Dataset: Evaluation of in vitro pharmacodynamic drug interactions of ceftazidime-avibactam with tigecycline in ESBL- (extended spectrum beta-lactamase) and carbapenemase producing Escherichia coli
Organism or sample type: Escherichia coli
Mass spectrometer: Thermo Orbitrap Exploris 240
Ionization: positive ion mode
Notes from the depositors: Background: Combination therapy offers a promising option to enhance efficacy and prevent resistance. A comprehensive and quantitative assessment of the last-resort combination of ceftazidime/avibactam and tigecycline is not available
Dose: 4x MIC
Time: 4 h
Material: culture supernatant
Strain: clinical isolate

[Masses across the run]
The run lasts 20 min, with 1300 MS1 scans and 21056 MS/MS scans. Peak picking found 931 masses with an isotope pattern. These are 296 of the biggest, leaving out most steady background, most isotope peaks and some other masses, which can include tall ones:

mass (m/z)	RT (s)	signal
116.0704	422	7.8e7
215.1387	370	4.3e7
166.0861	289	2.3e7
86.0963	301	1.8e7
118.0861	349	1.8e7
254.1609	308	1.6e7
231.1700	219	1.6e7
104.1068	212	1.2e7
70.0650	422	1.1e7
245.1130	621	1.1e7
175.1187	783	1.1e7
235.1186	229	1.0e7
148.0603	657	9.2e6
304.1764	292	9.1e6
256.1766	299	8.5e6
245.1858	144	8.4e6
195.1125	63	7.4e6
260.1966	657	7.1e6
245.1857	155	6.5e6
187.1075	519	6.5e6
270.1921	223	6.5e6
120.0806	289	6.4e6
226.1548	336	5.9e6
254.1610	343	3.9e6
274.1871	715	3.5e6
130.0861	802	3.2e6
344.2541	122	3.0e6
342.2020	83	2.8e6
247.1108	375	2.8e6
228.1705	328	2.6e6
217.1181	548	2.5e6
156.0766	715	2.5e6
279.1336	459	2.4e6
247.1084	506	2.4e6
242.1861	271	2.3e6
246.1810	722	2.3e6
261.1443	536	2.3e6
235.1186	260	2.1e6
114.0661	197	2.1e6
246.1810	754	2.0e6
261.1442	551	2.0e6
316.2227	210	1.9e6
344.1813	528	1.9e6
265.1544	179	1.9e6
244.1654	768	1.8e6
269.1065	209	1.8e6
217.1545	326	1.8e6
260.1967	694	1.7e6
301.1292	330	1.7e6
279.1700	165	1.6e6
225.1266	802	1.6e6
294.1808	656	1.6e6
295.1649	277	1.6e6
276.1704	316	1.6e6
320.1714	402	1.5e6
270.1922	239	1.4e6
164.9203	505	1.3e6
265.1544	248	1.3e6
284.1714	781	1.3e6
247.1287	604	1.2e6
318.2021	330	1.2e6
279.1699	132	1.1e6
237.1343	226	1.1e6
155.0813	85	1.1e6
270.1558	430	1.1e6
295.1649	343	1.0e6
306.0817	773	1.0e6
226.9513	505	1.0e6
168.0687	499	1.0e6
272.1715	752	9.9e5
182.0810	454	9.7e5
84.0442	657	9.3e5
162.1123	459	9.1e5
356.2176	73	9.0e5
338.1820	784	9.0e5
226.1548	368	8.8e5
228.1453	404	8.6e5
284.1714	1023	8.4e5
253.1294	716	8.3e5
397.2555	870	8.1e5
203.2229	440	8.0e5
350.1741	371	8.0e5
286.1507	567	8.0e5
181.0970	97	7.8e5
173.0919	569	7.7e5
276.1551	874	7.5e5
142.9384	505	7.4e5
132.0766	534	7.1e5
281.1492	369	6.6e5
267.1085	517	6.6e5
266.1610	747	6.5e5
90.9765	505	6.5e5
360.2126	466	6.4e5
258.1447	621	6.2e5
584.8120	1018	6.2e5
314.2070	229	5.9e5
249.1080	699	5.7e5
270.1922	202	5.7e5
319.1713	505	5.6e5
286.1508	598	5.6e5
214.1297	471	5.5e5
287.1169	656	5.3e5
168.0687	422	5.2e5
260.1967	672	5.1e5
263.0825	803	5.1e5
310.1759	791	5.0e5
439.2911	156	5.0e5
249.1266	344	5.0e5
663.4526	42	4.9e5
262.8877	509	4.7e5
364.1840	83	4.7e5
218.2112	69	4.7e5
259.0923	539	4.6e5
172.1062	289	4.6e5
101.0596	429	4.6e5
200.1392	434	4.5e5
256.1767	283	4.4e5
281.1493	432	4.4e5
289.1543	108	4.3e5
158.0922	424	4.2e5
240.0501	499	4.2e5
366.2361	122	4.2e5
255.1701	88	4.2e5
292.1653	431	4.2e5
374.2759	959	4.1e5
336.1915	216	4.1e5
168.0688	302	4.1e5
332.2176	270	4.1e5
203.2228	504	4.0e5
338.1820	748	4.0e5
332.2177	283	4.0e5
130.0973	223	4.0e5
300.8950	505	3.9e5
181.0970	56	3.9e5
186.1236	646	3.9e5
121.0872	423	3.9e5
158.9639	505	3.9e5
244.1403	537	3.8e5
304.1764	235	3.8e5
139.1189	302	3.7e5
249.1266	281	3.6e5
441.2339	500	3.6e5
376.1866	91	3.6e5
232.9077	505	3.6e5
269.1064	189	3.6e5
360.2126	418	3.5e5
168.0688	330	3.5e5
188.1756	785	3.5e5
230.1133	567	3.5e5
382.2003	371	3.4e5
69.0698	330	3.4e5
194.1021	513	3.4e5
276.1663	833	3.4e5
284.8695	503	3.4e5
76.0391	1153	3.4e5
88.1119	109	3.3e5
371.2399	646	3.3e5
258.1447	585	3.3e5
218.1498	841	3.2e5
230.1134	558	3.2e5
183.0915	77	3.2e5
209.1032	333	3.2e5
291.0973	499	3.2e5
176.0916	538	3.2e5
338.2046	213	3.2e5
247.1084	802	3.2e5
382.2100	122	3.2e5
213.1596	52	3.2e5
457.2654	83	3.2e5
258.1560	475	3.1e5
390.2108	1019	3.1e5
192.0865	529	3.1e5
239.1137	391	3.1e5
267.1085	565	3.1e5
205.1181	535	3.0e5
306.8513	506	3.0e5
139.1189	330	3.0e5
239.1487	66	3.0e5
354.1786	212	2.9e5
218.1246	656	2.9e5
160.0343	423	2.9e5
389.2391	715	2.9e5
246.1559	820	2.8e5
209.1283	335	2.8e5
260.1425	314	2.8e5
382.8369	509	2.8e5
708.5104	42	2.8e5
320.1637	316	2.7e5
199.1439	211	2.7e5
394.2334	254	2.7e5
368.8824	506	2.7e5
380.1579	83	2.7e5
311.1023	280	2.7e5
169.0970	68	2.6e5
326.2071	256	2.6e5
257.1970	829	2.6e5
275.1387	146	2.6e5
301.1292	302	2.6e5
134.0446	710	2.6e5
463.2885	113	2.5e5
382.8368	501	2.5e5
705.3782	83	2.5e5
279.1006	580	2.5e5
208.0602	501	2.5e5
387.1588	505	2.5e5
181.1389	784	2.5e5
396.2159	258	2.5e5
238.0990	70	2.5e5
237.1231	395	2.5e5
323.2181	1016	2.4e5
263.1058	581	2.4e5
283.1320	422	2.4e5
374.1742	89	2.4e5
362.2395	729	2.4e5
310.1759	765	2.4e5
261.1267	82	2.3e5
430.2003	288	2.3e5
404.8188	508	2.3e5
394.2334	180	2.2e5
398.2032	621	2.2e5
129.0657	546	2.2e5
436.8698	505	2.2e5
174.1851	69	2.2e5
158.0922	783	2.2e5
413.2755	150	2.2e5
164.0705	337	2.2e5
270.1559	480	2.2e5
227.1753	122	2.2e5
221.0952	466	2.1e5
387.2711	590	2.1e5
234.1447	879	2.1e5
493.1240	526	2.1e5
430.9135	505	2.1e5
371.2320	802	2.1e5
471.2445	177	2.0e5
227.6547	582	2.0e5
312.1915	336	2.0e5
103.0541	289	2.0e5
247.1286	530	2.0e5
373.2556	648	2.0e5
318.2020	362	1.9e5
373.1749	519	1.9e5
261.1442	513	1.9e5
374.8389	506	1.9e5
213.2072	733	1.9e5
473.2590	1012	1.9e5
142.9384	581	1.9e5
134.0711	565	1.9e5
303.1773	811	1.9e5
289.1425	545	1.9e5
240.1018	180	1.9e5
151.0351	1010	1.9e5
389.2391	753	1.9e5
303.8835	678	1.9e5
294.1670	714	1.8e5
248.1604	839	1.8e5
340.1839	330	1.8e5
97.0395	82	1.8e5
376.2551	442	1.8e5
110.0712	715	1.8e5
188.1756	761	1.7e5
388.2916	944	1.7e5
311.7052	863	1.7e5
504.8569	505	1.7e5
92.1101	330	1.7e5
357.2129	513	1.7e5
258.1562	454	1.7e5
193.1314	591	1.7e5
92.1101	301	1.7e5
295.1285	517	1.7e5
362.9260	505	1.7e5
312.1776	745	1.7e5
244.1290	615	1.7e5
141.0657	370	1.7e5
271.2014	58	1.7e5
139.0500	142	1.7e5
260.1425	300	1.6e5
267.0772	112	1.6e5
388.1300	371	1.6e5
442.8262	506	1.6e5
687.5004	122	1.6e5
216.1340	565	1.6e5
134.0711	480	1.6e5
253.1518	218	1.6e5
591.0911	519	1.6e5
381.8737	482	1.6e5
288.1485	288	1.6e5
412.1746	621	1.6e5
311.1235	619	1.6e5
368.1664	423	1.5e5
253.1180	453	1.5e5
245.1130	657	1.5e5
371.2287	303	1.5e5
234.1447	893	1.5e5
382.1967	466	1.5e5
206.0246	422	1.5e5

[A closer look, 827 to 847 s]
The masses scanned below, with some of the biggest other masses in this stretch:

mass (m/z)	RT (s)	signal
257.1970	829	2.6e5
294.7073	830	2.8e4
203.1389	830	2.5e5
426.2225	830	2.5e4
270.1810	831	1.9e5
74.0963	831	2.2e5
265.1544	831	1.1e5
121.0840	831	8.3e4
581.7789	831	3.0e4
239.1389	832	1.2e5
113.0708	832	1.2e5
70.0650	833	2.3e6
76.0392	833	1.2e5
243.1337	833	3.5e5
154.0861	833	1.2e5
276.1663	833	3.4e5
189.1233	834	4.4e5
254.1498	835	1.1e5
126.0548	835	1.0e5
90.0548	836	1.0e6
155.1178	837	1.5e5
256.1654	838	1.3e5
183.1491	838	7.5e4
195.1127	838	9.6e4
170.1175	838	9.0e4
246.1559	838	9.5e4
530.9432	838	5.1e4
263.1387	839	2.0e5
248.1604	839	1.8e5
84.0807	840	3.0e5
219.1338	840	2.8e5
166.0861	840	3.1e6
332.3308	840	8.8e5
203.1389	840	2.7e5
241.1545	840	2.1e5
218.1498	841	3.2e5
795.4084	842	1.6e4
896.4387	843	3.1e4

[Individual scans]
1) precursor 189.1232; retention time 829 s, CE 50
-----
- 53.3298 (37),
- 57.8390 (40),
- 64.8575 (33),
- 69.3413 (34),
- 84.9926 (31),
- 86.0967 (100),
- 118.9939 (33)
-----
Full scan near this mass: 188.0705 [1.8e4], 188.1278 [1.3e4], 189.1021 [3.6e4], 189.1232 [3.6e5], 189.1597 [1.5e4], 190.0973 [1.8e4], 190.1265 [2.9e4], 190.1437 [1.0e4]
Likely formula C8H16N2O3 ([M+H]+, ion C8H17N2O3+). Some main peaks are unassigned, so the spectrum may be mixed.

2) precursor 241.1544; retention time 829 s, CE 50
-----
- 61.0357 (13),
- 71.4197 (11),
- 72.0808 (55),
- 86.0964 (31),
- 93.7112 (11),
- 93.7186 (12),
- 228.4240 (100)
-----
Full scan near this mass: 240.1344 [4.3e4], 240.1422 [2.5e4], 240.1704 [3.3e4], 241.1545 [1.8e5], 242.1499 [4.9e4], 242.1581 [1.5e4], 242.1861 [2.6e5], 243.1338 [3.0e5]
Ion formula C12H21N2O3+; adduct and structure open. Some main peaks are unassigned, so the spectrum may be mixed.

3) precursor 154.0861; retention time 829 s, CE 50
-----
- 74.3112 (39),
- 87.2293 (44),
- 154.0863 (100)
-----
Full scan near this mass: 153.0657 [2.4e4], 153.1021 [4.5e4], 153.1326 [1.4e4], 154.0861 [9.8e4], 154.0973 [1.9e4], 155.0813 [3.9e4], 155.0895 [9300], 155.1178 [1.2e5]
Ion formula C8H12NO2+; adduct and structure open. A better scan would help confirm this.

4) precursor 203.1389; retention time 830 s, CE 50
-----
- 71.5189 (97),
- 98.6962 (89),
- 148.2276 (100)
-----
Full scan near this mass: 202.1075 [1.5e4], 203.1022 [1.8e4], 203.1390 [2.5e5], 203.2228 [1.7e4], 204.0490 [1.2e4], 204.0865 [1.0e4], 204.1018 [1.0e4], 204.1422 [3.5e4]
Ion formula C9H19N2O3+; adduct and structure open. A better scan would help confirm this. Some main peaks are unassigned, so the spectrum may be mixed.

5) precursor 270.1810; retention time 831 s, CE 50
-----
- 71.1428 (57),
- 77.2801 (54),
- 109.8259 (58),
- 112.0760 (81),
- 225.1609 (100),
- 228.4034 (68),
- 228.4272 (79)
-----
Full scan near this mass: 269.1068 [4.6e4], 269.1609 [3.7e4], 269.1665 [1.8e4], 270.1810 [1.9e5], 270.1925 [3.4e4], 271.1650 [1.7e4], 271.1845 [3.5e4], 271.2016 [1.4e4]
Ion formula C13H24N3O3+; adduct and structure open. A better scan would help confirm this. Some main peaks are unassigned, so the spectrum may be mixed.

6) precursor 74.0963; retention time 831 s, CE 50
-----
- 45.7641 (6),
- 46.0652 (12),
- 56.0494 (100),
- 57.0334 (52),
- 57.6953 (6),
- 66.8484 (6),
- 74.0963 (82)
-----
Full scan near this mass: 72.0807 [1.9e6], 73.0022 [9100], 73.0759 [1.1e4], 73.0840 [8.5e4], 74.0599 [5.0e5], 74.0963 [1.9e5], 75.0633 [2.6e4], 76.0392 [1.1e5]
Ion formula C4H12N+; adduct and structure open. A better scan would help confirm this. The spectrum may be mixed.

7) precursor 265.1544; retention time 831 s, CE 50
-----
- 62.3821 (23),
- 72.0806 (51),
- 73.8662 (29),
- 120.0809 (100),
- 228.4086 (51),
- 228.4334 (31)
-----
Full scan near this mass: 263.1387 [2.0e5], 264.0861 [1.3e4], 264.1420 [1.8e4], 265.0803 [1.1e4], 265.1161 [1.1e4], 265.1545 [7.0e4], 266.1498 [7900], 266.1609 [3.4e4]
[M+H]+ of C14H20N2O3; probably Phenylalanylvaline, CC(C)C(NC(=O)C(N)Cc1ccccc1)C(=O)O or a near isomer. Estimated probability 0.78. Likely class: Carboxylic acids and derivatives.
Assigned peaks: 120.0809: C8H10N+ | 72.0806: C4H10N+

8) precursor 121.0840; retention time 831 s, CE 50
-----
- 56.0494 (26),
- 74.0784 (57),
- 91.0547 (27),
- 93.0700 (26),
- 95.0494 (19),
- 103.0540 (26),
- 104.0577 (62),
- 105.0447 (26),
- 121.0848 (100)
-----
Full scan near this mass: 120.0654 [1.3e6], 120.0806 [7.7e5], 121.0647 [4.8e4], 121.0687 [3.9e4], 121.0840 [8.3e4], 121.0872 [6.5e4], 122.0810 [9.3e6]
Ion formula C8H10N+; adduct and structure open. The selected precursor is its M+1 isotope peak. The spectrum may be mixed.

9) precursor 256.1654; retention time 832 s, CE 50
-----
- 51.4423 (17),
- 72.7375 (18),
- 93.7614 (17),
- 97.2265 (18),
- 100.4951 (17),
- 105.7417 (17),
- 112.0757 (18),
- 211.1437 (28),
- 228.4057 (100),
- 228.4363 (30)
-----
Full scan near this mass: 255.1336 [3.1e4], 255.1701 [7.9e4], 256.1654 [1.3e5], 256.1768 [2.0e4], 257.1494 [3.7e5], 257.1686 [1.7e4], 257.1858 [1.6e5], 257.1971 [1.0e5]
Ion formula C12H22N3O3+; adduct and structure open. A better scan would help confirm this. Some main peaks are unassigned, so the spectrum may be mixed.

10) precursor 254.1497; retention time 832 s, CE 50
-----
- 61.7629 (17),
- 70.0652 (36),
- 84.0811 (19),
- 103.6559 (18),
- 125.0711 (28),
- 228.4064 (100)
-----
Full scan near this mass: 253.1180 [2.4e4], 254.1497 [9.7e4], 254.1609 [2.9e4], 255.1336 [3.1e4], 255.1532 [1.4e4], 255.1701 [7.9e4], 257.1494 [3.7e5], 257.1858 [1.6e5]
Ion formula C12H20N3O3+; adduct and structure open. A better scan would help confirm this. Some main peaks are unassigned, so the spectrum may be mixed.

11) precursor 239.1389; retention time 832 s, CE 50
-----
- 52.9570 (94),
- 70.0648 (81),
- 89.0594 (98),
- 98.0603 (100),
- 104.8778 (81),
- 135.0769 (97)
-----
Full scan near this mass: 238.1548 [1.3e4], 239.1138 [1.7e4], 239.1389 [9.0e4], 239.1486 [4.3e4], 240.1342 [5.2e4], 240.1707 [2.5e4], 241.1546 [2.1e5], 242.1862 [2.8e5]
Ion formula C12H19N2O3+; adduct and structure open. A better scan would help confirm this. Estimated probability 0.97.
Assigned peaks: 135.0769: C4H11N2O3+ | 98.0603: C5H8NO+ | 70.0648: C4H8N+

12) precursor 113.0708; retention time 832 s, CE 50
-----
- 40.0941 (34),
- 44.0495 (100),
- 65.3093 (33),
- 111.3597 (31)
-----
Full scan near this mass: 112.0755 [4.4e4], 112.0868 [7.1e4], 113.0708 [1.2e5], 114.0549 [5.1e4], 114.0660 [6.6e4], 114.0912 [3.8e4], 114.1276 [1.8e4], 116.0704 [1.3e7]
Ion formula C5H9N2O+; adduct and structure open. A better scan would help confirm this. Estimated probability 0.91.
Assigned peaks: 44.0495: C2H6N+ (C3H3NO lost)

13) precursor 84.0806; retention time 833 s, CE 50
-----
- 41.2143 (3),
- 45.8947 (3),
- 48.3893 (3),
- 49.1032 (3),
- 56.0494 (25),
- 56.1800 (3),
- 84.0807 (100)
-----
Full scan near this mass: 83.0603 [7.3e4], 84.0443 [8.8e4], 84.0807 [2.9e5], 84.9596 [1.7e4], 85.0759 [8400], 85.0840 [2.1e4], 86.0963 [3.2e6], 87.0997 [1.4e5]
Likely formula C5H11NO ([M+H-H2O]+, ion C5H10N+). A better scan would help confirm this. Estimated probability 0.82.
Structure candidates, most likely first: 0.16 Pentanenitrile, CCCCC#N as [M+H]+ | 0.03 piperidin-4-ol, OC1CCNCC1 as [M+H-H2O]+ | 0.81 none of these
Assigned peaks: 84.0807: C5H10N+ (precursor) | 56.0494: C3H6N+ (C2H4 lost)

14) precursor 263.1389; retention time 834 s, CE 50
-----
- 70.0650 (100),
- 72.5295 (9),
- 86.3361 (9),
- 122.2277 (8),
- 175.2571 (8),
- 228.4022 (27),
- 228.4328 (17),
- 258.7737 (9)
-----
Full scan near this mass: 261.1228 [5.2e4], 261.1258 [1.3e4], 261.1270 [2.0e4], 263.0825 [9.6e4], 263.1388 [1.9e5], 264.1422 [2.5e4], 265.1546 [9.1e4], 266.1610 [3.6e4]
Likely formula C14H18N2O3 ([M+H]+, ion C14H19N2O3+). A better scan would help confirm this. Estimated probability 0.91.
Structure candidates for C14H18N2O3 [M+H]+, most likely first: 0.29 Prolylyphenylalanine, O=C(O)C(Cc1ccccc1)NC(=O)C1CCCN1 | 0.71 none of these
Assigned peaks: 70.0650: C4H8N+

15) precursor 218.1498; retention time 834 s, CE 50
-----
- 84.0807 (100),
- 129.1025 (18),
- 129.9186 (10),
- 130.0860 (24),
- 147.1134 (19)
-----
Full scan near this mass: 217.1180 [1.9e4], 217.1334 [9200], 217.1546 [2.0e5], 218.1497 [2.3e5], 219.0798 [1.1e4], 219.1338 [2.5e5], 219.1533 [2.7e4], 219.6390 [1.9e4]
Ion formula C9H20N3O3+; adduct and structure open. Estimated probability 1.00.
Assigned peaks: 147.1134: C6H15N2O2+ (C3H5NO lost) | 130.0860: C6H12NO2+ (C3H8N2O lost) | 129.1025: C6H13N2O+ (C3H7NO2 lost) | 84.0807: C5H10N+

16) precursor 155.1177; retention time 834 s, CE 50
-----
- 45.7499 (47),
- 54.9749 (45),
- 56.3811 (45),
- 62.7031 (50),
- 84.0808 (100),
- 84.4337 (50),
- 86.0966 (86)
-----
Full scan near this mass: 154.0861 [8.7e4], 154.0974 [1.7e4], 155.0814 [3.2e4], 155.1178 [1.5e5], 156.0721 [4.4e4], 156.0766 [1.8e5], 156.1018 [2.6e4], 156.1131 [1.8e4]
Likely formula C8H14N2O ([M+H]+, ion C8H15N2O+). Some main peaks are unassigned, so the spectrum may be mixed.

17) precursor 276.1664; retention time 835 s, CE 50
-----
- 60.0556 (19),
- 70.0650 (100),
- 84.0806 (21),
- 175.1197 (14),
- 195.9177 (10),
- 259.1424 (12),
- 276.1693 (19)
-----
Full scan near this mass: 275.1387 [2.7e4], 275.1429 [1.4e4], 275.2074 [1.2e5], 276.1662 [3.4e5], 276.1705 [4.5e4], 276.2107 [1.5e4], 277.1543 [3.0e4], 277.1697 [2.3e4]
Likely formula C10H21N5O4 ([M+H]+, ion C10H22N5O4+). Estimated probability 0.92. Likely class: Carboxylic acids and derivatives. A better scan would help confirm this.
Structure candidates for C10H21N5O4 [M+H]+, most likely first: 0.17 CC(O)C(N)C(=O)NC(CCCN=C(N)N)C(=O)O | 0.05 Arginylthreonine, CC(O)C(NC(=O)C(N)CCCNC(=N)N)C(=O)O | 0.78 none of these
Assigned peaks: 276.1693: C10H22N5O4+ (precursor) | 175.1197: C6H15N4O2+ | 84.0806: C5H10N+ | 70.0650: C4H8N+

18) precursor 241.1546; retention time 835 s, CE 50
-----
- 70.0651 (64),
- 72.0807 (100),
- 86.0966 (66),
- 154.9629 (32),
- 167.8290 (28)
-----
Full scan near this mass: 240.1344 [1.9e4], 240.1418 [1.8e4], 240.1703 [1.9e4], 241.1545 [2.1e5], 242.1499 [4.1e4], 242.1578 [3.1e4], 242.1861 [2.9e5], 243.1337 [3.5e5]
Best ion formula, uncertain: C12H21N2O3+. Estimated probability 0.90.
Assigned peaks: 86.0966: C5H12N+ | 72.0807: C4H10N+ | 70.0651: C4H8N+

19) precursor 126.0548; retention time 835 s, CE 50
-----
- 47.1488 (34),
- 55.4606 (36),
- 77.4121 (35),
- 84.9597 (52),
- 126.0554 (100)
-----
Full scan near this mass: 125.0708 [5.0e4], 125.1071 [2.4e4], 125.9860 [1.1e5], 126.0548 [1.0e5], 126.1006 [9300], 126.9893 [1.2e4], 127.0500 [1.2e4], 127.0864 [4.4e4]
Ion formula C6H8NO2+; adduct and structure open. A better scan would help confirm this. Some main peaks are unassigned, so the spectrum may be mixed. The spectrum may be mixed.

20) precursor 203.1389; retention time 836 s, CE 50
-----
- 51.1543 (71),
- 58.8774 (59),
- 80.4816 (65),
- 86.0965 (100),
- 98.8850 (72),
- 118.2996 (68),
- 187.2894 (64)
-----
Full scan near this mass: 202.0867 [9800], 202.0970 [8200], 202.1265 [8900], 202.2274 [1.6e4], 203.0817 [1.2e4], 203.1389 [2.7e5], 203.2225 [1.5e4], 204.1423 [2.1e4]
Ion formula C9H19N2O3+; adduct and structure open. A better scan would help confirm this. Some main peaks are unassigned, so the spectrum may be mixed.

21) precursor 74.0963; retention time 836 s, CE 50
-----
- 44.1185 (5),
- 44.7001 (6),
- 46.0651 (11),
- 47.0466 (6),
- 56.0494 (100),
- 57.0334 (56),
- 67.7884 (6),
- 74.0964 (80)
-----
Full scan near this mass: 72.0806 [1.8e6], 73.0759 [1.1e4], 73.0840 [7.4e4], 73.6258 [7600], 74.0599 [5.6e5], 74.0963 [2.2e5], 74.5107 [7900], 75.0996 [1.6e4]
Ion formula C4H12N+; adduct and structure open. A better scan would help confirm this. The spectrum may be mixed.

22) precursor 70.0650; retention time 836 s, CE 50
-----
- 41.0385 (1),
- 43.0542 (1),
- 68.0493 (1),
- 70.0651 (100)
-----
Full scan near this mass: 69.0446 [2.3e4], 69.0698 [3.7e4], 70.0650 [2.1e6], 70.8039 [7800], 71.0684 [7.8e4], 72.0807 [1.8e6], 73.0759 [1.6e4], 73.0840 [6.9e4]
Ion formula C4H8N+; adduct and structure open. Estimated probability 0.99.
Assigned peaks: 70.0651: C4H8N+ (precursor) | 43.0542: C3H7+ (HCN lost) | 41.0385: C3H5+ (CH3N lost)

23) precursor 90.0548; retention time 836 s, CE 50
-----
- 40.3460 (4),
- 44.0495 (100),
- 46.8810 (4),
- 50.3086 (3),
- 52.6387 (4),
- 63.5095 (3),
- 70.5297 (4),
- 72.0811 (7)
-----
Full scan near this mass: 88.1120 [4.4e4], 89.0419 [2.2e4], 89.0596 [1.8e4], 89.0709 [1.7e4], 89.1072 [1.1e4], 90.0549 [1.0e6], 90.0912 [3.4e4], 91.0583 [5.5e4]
Tentatively Alanine, CC(N)C(=O)O (C3H7NO2, [M+H]+). Estimated probability 0.51. Likely class: Carboxylic acids and derivatives.
Structure candidates for C3H7NO2 [M+H]+, most likely first: 0.51 Alanine, CC(N)C(=O)O | 0.13 Sarcosine, CNCC(=O)O | 0.36 none of these
Assigned peaks: 44.0495: C2H6N+ (CH2O2 lost)

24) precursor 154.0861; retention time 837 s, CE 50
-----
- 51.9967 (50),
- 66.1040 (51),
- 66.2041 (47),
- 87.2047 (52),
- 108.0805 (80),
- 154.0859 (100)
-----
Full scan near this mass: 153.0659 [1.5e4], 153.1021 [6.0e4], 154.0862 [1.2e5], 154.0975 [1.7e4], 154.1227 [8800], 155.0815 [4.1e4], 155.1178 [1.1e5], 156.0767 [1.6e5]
Ion formula C8H12NO2+; adduct and structure open. A better scan would help confirm this.

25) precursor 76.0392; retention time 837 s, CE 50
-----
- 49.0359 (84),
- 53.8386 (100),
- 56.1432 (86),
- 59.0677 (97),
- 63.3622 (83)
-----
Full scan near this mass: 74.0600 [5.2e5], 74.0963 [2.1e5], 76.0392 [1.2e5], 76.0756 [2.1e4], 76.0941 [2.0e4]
Best ion formula, uncertain: C2H6NO2+. A better scan would help confirm this. Some main peaks are unassigned, so the spectrum may be mixed.

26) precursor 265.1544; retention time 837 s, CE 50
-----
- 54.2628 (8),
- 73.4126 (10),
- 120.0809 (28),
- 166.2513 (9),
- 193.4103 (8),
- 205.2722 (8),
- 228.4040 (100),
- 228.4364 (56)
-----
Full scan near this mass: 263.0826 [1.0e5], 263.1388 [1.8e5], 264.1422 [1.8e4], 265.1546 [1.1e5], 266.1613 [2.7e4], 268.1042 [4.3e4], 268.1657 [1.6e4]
Ion formula C14H21N2O3+; adduct and structure open. A better scan would help confirm this. Some main peaks are unassigned, so the spectrum may be mixed.

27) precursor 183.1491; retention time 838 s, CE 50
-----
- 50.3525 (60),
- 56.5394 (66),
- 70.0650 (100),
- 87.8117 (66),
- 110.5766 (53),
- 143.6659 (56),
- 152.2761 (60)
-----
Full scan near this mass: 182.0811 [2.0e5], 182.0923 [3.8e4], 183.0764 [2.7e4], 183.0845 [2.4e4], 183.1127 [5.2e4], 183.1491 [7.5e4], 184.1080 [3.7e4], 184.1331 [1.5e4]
Ion formula C10H19N2O+; adduct and structure open. May be an in-source fragment. Some main peaks are unassigned, so the spectrum may be mixed. The spectrum may be mixed.

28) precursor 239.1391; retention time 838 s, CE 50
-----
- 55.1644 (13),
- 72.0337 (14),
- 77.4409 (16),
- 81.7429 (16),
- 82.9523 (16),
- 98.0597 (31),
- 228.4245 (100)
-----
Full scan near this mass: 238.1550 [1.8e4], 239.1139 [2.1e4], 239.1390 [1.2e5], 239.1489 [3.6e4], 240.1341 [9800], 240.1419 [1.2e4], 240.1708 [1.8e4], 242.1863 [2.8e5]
Ion formula C12H19N2O3+; adduct and structure open. A better scan would help confirm this. Some main peaks are unassigned, so the spectrum may be mixed.

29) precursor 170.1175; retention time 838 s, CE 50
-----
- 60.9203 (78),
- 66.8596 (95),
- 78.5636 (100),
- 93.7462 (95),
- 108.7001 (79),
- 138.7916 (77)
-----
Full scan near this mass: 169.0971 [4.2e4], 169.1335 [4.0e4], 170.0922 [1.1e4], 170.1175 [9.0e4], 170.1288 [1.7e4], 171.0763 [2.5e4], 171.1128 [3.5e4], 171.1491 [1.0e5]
Ion formula C9H16NO2+; adduct and structure open. A better scan would help confirm this. Some main peaks are unassigned, so the spectrum may be mixed.

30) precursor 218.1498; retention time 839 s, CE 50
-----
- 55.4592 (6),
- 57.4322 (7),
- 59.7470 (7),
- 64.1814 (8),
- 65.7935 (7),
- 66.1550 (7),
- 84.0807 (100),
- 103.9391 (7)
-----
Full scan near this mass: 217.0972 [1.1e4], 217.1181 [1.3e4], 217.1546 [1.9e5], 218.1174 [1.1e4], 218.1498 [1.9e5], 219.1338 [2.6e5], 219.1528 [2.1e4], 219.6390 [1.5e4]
Ion formula C9H20N3O3+; adduct and structure open. A better scan would help confirm this. Estimated probability 0.97.
Assigned peaks: 84.0807: C5H10N+

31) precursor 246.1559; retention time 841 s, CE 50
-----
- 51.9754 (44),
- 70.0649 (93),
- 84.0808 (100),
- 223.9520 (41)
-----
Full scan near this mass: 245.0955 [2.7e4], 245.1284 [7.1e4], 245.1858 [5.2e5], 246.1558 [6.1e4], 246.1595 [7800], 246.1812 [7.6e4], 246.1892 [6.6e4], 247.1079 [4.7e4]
Likely formula C9H19N5O3 ([M+H]+, ion C9H20N5O3+). A better scan would help confirm this. Estimated probability 0.91. The spectrum may be mixed.
Structure candidates for C9H19N5O3 [M+H]+, most likely first: 0.10 Arginylalanine, CC(NC(=O)C(N)CCCNC(=N)N)C(=O)O | 0.90 none of these
Assigned peaks: 84.0808: C5H10N+ | 70.0649: C4H8N+

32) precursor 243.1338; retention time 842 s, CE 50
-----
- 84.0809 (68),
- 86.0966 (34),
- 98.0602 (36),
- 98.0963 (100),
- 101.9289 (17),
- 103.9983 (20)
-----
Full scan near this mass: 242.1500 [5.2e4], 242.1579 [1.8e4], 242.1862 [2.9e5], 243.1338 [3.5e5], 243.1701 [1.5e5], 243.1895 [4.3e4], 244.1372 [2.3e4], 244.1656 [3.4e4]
Ion formula C11H19N2O4+; adduct and structure open. Estimated probability 0.99.
Assigned peaks: 103.9983: C2H2NO4+ | 98.0963: C6H12N+ | 98.0602: C5H8NO+ | 86.0966: C5H12N+ | 84.0809: C5H10N+

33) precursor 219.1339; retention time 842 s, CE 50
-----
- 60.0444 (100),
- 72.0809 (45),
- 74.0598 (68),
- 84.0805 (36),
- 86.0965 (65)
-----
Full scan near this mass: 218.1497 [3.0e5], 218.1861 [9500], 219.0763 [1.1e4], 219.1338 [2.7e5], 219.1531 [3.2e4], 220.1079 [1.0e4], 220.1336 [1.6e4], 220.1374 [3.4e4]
Likely formula C9H18N2O4 ([M+H]+, ion C9H19N2O4+). Estimated probability 0.98.
Structure candidates for C9H18N2O4 [M+H]+, most likely first: 0.06 Leu-Ser, CC(C)CC(N)C(=O)NC(CO)C(=O)O | 0.06 Serylleucine, CC(C)CC(NC(=O)C(N)CO)C(=O)O | 0.88 none of these
Assigned peaks: 86.0965: C5H12N+ | 84.0805: C5H10N+ | 74.0598: C3H8NO+ | 72.0809: C4H10N+ | 60.0444: C2H6NO+

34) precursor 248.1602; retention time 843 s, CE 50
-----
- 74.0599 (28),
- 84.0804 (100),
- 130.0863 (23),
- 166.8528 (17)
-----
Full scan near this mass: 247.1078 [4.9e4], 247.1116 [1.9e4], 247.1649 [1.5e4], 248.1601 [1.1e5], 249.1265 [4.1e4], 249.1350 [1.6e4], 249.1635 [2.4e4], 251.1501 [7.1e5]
Likely formula C10H21N3O4 ([M+H]+, ion C10H22N3O4+). Estimated probability 0.98. Likely class: Carboxylic acids and derivatives.
Structure candidates for C10H21N3O4 [M+H]+, most likely first: 0.15 Thr-Lys, CC(O)C(N)C(=O)NC(CCCCN)C(=O)O | 0.85 none of these
Assigned peaks: 130.0863: C6H12NO2+ | 84.0804: C5H10N+ | 74.0599: C3H8NO+

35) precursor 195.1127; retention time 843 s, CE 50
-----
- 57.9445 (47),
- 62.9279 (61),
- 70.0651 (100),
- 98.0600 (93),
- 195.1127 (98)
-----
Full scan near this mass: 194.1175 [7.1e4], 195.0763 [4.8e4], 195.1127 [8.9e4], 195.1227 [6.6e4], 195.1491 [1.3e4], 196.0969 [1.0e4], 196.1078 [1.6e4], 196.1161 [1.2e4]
Ion formula C10H15N2O2+; adduct and structure open. Estimated probability 0.94. Likely class: Carboxylic acids and derivatives.
Assigned peaks: 195.1127: C10H15N2O2+ (precursor) | 98.0600: C5H8NO+ (C5H7NO lost) | 70.0651: C4H8N+

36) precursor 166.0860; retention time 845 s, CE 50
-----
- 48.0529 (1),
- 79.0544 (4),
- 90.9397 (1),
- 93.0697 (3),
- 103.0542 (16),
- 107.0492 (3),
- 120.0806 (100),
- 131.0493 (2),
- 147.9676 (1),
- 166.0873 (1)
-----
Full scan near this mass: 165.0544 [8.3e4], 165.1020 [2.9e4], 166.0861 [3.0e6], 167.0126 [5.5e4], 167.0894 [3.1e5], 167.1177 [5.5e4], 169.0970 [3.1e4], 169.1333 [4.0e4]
[M+H]+, C9H11NO2, NC(Cc1ccccc1)C(=O)O, Phenylalanine [level 2].
Assigned peaks: 166.0873: C9H12NO2+ (precursor) | 131.0493: C9H7O+ (H2O + NH3 lost) | 120.0806: C8H10N+ (CH2O2 lost) | 107.0492: C7H7O+ (C2H5NO lost) | 103.0542: C8H7+ (CH5NO2 lost) | 93.0697: C7H9+ (C2H3NO2 lost) | 79.0544: C6H7+ (C3H5NO2 lost)

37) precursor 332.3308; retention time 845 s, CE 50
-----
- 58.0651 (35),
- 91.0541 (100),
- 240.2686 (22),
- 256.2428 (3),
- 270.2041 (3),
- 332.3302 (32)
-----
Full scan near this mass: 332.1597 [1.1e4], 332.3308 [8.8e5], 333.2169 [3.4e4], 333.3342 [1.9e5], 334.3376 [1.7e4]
Ion formula C23H42N+; adduct and structure open. Estimated probability 1.00. Likely class: Benzene and substituted derivatives.
Assigned peaks: 332.3302: C23H42N+ (precursor) | 240.2686: C16H34N+ (C7H8 lost) | 91.0541: C7H7+ | 58.0651: C3H8N+

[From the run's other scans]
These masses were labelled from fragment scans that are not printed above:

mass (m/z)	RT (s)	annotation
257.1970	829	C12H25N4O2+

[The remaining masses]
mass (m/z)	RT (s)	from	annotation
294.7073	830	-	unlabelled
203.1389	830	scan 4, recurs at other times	probably C9H19N2O3+ (the spectrum may be mixed) (perhaps background, or a peak's tail)
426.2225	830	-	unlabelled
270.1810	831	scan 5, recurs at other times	probably C13H24N3O3+ (the spectrum may be mixed) (perhaps background, or a peak's tail)
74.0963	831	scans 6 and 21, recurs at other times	probably C4H12N+ (the spectrum may be mixed) (perhaps background, or a peak's tail)
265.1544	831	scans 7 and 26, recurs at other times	likely Phenylalanylvaline or an isomer, C14H20N2O3 [M+H]+ (perhaps background, or a peak's tail)
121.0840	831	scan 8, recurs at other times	perhaps an isotope peak of C8H10N+ (perhaps background, or a peak's tail)
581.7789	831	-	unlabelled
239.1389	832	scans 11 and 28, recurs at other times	probably C12H19N2O3+ (perhaps background, or a peak's tail)
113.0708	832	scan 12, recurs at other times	probably C5H9N2O+ (perhaps background, or a peak's tail)
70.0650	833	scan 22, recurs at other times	C4H8N+ (perhaps background, or a peak's tail)
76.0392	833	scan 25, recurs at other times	tentatively C2H6NO2+ (the spectrum may be mixed) (perhaps background, or a peak's tail)
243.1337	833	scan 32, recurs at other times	C11H19N2O4+ (perhaps background, or a peak's tail)
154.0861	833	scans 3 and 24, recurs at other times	probably C8H12NO2+ (perhaps background, or a peak's tail)
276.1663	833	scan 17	probably C10H21N5O4 [M+H]+
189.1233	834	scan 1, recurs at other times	probably C8H16N2O3 [M+H]+ (the spectrum may be mixed) (perhaps background, or a peak's tail)
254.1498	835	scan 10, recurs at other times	probably C12H20N3O3+ (the spectrum may be mixed) (perhaps background, or a peak's tail)
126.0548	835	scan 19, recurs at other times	probably C6H8NO2+ (the spectrum may be mixed) (perhaps background, or a peak's tail)
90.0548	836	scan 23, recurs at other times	tentatively Alanine, C3H7NO2 [M+H]+ (perhaps background, or a peak's tail)
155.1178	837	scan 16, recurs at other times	probably C8H14N2O [M+H]+ (the spectrum may be mixed) (perhaps background, or a peak's tail)
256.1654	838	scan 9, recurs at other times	probably C12H22N3O3+ (the spectrum may be mixed) (perhaps background, or a peak's tail)
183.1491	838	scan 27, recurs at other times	probably C10H19N2O+ (the spectrum may be mixed) (perhaps background, or a peak's tail)
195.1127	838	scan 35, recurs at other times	C10H15N2O2+ (perhaps background, or a peak's tail)
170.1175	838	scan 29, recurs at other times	probably C9H16NO2+ (the spectrum may be mixed) (perhaps background, or a peak's tail)
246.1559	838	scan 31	probably C9H19N5O3 [M+H]+ (the spectrum may be mixed)
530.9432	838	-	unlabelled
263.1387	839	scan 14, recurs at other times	probably C14H18N2O3 [M+H]+ (perhaps background, or a peak's tail)
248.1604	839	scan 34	probably C10H21N3O4 [M+H]+
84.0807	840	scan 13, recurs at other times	probably C5H11NO [M+H-H2O]+ (perhaps background, or a peak's tail)
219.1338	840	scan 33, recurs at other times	probably C9H18N2O4 [M+H]+ (perhaps background, or a peak's tail)
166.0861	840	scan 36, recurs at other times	putatively Phenylalanine, C9H11NO2 [M+H]+ (perhaps background, or a peak's tail)
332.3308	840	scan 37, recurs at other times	C23H42N+ (perhaps background, or a peak's tail)
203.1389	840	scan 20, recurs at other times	probably C9H19N2O3+ (the spectrum may be mixed) (perhaps background, or a peak's tail)
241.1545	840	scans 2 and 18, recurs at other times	probably C12H21N2O3+ (the spectrum may be mixed) (perhaps background, or a peak's tail)
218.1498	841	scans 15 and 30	C9H20N3O3+
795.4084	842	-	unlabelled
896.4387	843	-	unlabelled